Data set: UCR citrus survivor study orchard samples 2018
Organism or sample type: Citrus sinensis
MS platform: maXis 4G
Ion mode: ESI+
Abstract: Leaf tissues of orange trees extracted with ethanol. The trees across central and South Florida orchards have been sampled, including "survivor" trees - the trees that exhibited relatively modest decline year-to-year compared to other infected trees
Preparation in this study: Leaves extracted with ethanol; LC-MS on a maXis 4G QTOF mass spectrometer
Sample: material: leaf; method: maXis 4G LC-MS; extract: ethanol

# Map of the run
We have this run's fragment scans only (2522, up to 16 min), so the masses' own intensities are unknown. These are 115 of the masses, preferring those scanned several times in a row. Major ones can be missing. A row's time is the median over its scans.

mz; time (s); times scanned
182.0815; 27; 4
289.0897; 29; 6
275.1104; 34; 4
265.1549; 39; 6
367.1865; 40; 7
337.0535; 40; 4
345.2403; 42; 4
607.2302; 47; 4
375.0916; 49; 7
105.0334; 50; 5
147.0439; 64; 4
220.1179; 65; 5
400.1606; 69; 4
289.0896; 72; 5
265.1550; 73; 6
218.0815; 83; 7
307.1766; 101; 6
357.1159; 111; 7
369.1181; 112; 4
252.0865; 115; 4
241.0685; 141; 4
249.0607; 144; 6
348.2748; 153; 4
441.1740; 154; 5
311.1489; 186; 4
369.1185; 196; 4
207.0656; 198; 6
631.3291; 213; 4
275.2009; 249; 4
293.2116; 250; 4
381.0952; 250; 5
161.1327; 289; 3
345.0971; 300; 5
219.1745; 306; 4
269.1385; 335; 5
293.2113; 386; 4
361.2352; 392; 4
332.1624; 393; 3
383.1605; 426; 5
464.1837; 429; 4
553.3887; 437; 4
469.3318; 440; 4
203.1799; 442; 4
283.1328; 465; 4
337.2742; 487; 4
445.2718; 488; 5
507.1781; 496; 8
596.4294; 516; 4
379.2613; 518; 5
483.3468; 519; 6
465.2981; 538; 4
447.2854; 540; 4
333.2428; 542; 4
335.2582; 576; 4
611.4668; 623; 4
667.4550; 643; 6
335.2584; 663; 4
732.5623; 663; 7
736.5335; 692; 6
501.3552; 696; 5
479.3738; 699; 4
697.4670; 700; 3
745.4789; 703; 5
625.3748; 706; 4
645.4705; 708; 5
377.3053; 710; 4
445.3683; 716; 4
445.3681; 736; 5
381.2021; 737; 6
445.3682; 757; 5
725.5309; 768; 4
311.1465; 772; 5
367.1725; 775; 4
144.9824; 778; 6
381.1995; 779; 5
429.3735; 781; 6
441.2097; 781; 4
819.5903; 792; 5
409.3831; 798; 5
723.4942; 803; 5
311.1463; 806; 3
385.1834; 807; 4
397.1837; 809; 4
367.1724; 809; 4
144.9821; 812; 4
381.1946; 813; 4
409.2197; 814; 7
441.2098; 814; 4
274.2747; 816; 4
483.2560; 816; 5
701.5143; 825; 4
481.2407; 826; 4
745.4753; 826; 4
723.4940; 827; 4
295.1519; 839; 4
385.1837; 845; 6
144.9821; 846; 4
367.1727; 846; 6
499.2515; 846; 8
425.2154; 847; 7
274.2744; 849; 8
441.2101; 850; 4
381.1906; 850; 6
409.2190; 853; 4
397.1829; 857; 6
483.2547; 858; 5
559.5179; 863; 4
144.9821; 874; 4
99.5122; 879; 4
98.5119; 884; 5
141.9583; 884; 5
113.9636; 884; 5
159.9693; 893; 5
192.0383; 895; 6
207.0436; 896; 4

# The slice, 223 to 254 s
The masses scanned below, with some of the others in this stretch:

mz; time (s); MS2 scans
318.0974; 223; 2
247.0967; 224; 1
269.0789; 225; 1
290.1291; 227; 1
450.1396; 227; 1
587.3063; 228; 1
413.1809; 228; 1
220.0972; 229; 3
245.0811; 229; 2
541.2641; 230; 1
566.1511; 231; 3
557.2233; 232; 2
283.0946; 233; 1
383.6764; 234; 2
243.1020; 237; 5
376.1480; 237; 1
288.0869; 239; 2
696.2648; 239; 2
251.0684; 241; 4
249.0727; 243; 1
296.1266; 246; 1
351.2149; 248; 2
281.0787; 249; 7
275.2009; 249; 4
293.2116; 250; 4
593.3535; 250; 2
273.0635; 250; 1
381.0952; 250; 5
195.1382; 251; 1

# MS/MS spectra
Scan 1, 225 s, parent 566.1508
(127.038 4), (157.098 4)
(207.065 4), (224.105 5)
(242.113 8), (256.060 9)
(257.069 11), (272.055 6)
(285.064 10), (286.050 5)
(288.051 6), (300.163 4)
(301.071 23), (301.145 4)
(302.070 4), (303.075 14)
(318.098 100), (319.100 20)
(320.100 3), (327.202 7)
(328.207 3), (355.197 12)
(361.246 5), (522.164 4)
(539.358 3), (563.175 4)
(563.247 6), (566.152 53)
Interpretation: C25H28NO14+; most likely C25H27NO14 as [M+H]+. No structure assigned. Confidence 0.87.
Annotated peaks: 566.152: C25H28NO14+ (precursor); 318.098: C16H16NO6+; 303.075: C15H13NO6+•; 301.071: C16H13O6+; 288.051: C14H10NO6+; 285.064: C15H11NO5+•; 272.055: C14H10NO5+; 257.069: C14H11NO4+•; 256.060: C14H10NO4+; 127.038: C6H7O3+

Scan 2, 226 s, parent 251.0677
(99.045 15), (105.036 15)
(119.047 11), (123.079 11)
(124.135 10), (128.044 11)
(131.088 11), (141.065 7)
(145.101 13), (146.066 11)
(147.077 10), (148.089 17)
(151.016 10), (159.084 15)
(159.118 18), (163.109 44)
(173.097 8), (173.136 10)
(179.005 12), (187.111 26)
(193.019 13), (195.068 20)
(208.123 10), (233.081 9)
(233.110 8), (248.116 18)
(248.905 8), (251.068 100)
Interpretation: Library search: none. Formula: undetermined. By mass alone: 141.065 C6H9N2O2+, 99.045 C5H7O2+.

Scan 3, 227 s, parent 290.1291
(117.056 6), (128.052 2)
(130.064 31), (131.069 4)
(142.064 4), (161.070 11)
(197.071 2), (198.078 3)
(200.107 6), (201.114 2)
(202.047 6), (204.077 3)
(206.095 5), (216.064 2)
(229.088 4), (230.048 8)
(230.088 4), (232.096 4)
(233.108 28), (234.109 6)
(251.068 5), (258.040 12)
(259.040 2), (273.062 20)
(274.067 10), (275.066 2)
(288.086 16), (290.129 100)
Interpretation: Tentative composition C18H16N3O+. A better scan would help confirm this.

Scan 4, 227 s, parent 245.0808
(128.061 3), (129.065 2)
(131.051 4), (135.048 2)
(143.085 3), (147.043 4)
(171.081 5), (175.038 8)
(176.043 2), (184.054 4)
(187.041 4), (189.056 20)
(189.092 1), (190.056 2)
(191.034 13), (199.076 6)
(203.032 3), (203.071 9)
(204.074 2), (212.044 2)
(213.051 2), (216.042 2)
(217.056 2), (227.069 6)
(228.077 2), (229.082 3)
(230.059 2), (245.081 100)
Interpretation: The ion is C14H13O4+. A better scan would help confirm this.

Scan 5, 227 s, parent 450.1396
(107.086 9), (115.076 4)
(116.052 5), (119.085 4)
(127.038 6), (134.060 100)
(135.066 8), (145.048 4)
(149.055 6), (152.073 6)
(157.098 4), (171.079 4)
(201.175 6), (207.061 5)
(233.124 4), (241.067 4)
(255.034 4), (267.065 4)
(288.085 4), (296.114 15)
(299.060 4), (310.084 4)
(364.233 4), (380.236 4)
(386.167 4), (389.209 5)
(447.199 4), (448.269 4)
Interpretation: Tentative composition C21H24NO10+. Confidence 0.68.
Annotated peaks: 296.114: C14H18NO6+; 134.060: C8H8NO+; 127.038: C6H7O3+; 119.085: C9H11+; 107.086: C8H11+

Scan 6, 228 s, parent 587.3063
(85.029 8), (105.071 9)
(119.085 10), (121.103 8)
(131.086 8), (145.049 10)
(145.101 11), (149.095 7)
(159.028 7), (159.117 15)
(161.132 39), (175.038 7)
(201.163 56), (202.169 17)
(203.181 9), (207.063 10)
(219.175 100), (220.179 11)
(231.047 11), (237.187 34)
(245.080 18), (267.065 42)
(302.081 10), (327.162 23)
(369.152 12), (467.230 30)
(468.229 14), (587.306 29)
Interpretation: Tentative composition C29H47O12+. Confidence 0.80.
Annotated peaks: 587.306: C29H47O12+ (precursor); 267.065: C16H11O4+; 245.080: C14H13O4+; 219.175: C15H23O+; 201.163: C15H21+; 175.038: C10H7O3+; 159.117: C12H15+; 145.101: C11H13+; 145.049: C6H9O4+; 131.086: C10H11+; 119.085: C9H11+; 85.029: C4H5O2+

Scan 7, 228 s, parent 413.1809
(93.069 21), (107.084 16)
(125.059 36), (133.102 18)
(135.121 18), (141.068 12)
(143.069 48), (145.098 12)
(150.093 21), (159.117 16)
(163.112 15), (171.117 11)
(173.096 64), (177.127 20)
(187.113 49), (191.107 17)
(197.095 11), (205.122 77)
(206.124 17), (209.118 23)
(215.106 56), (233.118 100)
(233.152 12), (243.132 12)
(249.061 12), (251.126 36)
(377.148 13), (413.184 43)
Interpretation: The ion is C20H29O9+. Confidence 0.93.
Annotated peaks: 413.184: C20H29O9+ (precursor); 249.061: C9H13O8+; 233.118: C14H17O3+; 215.106: C14H15O2+; 209.118: C12H17O3+; 205.122: C13H17O2+; 191.107: C12H15O2+; 187.113: C13H15O+; 177.127: C12H17O+; 173.096: C12H13O+; 171.117: C13H15+; 163.112: C11H15O+; 159.117: C12H15+; 133.102: C10H13+

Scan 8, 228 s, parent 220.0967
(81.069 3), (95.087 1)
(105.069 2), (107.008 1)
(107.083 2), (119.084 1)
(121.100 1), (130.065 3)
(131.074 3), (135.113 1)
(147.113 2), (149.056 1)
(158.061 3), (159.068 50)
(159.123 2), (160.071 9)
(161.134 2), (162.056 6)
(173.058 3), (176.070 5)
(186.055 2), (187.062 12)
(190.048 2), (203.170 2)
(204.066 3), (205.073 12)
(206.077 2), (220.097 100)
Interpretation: The ion is C12H14NO3+. Confidence 1.00.
Annotated peaks: 220.097: C12H14NO3+ (precursor); 205.073: C11H11NO3+•; 204.066: C11H10NO3+ (loss of CH4); 187.062: C11H9NO2+•; 186.055: C11H8NO2+; 162.056: C9H8NO2+ (loss of C3H6O); 159.068: C10H9NO+•; 158.061: C10H8NO+ (loss of C2H6O2); 130.065: C9H8N+ (loss of C3H6O3)

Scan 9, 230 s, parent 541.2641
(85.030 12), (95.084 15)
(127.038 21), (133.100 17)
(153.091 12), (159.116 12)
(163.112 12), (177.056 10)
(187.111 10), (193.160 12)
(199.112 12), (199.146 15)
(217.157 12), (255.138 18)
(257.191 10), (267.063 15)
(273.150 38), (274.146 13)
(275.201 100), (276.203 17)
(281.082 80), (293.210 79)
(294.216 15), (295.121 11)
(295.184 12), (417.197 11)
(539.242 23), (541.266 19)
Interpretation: C27H41O11+; most likely C27H40O11 as [M+H]+. No structure assigned. A better scan would help confirm this. Confidence 0.73.
Annotated peaks: 541.266: C27H41O11+ (precursor); 293.210: C18H29O3+; 281.082: C17H13O4+; 275.201: C18H27O2+; 273.150: C17H21O3+; 255.138: C17H19O2+; 199.112: C14H15O+; 163.112: C11H15O+; 153.091: C9H13O2+; 127.038: C6H7O3+

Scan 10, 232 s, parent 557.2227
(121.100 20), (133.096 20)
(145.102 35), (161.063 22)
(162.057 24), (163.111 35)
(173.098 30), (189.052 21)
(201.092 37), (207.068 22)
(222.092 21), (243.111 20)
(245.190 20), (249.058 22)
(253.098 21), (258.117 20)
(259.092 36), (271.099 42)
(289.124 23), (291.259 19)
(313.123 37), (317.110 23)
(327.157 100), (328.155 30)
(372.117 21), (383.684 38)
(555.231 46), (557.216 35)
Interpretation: Tentative composition C26H37O13+. A better scan would help confirm this.

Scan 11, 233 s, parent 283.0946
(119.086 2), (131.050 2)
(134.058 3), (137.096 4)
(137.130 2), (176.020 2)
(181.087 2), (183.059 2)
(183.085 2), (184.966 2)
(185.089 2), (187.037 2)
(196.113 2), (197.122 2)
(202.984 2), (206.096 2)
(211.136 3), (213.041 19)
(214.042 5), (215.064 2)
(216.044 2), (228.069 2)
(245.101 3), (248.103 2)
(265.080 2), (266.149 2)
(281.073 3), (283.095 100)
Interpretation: Tentative composition C15H16NaO4+. Another ion of the same compound would help confirm this.

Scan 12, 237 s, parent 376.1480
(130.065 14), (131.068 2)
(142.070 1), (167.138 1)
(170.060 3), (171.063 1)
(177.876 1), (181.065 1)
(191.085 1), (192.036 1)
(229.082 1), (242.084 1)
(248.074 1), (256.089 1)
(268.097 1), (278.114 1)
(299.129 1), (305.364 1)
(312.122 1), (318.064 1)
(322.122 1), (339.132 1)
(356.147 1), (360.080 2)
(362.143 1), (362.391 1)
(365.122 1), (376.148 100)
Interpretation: Tentative composition C22H22N3OS+. Confidence 0.67.
Structure candidates for C22H21N3OS [M+H]+, most likely first: CC(C)C1c2[nH]c3ccccc3c2CC2C(=O)N(c3ccccc3)C(=S)N21 (7%); CCCN1C(=O)C2Cc3c([nH]c4ccccc34)C(c3ccccc3)N2C1=S (5%); other (88%)
Annotated peaks: 376.148: C22H22N3OS+ (precursor); 191.085: C15H11+; 181.065: C13H9O+; 170.060: C11H8NO+; 130.065: C9H8N+

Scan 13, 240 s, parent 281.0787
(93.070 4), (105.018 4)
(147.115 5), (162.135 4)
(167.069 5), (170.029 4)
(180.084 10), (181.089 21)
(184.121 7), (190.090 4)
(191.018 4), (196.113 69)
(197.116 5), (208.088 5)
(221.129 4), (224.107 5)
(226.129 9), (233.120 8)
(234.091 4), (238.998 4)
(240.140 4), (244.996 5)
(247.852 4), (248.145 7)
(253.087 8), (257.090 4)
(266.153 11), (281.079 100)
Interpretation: Tentative composition C15H14NaO4+. A better scan would help confirm this. Much of the strong signal is not assigned to this ion.

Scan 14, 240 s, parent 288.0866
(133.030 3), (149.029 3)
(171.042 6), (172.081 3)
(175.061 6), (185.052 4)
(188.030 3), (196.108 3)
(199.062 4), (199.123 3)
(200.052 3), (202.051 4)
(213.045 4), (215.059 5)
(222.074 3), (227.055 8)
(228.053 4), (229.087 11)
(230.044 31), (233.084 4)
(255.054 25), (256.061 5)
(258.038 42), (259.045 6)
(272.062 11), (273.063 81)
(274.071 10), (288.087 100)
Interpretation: The ion is C15H14NO5+. A better scan would help confirm this.

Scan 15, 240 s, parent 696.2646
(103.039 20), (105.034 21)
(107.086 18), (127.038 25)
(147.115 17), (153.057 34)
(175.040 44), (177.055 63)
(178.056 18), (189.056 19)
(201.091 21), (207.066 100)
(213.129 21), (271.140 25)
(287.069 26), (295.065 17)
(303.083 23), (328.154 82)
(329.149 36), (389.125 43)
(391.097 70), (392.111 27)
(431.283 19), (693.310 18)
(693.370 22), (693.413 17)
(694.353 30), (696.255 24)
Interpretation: C36H42NO13+; most likely C36H41NO13 as [M+H]+. No structure assigned. A better scan would help confirm this. Confidence 0.80.
Annotated peaks: 431.283: C29H37NO2+•; 392.111: C19H20O9+•; 389.125: C23H19NO5+•; 328.154: C19H22NO4+; 295.065: C10H15O10+; 271.140: C10H23O8+; 207.066: C11H11O4+; 201.091: C13H13O2+; 177.055: C10H9O3+; 175.040: C10H7O3+; 153.057: C11H7N+•; 127.038: C6H7O3+; 107.086: C8H11+; 105.034: C7H5O+; 103.039: C4H7O3+

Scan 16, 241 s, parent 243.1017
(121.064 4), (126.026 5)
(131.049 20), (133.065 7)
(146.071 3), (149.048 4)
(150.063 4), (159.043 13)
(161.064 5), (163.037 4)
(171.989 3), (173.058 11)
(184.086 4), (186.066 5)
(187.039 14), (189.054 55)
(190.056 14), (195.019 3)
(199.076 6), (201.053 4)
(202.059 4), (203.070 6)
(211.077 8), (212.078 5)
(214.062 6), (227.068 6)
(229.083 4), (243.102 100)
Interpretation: The ion is C15H15O3+.

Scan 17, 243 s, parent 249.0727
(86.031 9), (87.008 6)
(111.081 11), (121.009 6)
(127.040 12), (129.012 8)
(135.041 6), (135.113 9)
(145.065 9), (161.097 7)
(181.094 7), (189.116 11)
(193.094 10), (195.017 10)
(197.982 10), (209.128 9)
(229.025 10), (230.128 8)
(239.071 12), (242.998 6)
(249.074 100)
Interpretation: Tentative composition C11H14NaO5+. A better scan would help confirm this.

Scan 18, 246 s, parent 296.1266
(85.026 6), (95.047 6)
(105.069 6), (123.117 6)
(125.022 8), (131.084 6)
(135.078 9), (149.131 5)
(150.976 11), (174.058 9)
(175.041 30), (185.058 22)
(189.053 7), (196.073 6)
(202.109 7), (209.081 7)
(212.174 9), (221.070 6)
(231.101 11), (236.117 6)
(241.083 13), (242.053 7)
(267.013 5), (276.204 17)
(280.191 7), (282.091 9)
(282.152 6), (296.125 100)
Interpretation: Tentative composition C16H19NNaO3+. Another ion of the same compound would help confirm this.

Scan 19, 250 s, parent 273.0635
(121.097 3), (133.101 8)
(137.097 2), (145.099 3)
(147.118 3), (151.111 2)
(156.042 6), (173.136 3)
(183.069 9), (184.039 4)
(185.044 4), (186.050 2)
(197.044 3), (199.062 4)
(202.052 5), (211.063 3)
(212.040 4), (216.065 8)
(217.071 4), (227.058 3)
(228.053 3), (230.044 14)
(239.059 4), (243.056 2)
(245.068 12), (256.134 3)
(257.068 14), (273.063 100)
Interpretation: Tentative composition C15H10N2NaO2+.

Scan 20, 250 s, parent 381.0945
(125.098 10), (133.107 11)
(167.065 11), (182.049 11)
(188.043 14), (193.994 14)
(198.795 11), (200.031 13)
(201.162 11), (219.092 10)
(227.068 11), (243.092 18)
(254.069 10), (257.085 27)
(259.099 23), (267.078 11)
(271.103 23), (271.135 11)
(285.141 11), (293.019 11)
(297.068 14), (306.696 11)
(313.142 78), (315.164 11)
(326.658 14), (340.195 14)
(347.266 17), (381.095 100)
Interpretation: Tentative composition C19H18NaO7+. A better scan would help confirm this. Much of the strong signal is not assigned to this ion.

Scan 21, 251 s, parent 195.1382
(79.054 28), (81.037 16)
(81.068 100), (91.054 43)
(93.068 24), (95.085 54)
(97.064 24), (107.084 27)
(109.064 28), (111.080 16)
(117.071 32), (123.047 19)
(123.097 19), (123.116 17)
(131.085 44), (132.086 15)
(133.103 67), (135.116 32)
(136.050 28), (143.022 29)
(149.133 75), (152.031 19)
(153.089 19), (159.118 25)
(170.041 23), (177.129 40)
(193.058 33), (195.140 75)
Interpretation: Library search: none. Formula: undetermined. Neutral losses: 2 H2O to 159.118, CH2O2 to 149.133, C2H4O2 to 135.116. By mass alone: 149.133 C11H17+, 123.116 C9H15+, 111.080 C7H11O+, 95.085 C7H11+, 91.054 C7H7+, 79.054 C6H7+.

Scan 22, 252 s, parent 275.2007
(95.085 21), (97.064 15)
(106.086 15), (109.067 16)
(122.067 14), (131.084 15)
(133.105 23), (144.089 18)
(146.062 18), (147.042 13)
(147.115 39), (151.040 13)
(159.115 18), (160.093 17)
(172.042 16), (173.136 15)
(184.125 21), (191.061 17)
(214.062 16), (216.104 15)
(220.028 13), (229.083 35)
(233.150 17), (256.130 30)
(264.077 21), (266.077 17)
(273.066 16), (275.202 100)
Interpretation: Tentative composition C18H27O2+. Much of the strong signal is not assigned to this ion.

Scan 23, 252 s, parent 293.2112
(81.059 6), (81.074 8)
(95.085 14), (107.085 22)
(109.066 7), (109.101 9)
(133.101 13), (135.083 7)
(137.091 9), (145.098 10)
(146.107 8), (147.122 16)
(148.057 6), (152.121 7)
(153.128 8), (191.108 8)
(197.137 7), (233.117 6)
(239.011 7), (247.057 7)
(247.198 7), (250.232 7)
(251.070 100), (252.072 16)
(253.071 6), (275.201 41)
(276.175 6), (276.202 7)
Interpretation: The ion is C18H29O3+. Much of the strong signal is not assigned to this ion.

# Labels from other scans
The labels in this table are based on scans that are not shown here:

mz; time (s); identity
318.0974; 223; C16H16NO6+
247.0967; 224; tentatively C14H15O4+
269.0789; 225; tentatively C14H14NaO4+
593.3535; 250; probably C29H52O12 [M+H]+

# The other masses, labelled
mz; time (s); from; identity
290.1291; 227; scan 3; tentatively C18H16N3O+
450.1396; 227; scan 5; tentatively C21H24NO10+
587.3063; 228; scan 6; tentatively C29H47O12+
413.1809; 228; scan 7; C20H29O9+
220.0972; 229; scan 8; C12H14NO3+
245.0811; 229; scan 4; probably C14H13O4+
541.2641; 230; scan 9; probably C27H40O11 [M+H]+
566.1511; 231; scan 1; probably C25H27NO14 [M+H]+
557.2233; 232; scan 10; tentatively C26H37O13+
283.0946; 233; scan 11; tentatively C15H16NaO4+
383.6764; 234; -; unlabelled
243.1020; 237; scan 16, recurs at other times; probably C15H15O3+ (perhaps background, or a peak's tail)
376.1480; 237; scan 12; tentatively C22H22N3OS+
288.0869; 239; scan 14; probably C15H14NO5+
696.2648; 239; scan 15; probably C36H41NO13 [M+H]+
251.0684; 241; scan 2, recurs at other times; unlabelled (perhaps background, or a peak's tail)
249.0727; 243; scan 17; tentatively C11H14NaO5+
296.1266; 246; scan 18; tentatively C16H19NNaO3+
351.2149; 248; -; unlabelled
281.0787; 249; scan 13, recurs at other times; tentatively C15H14NaO4+ (the spectrum may be mixed) (perhaps background, or a peak's tail)
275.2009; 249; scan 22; tentatively C18H27O2+ (the spectrum may be mixed)
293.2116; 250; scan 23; probably C18H29O3+ (the spectrum may be mixed)
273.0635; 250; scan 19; tentatively C15H10N2NaO2+
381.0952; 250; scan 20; tentatively C19H18NaO7+ (the spectrum may be mixed)
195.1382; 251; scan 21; unlabelled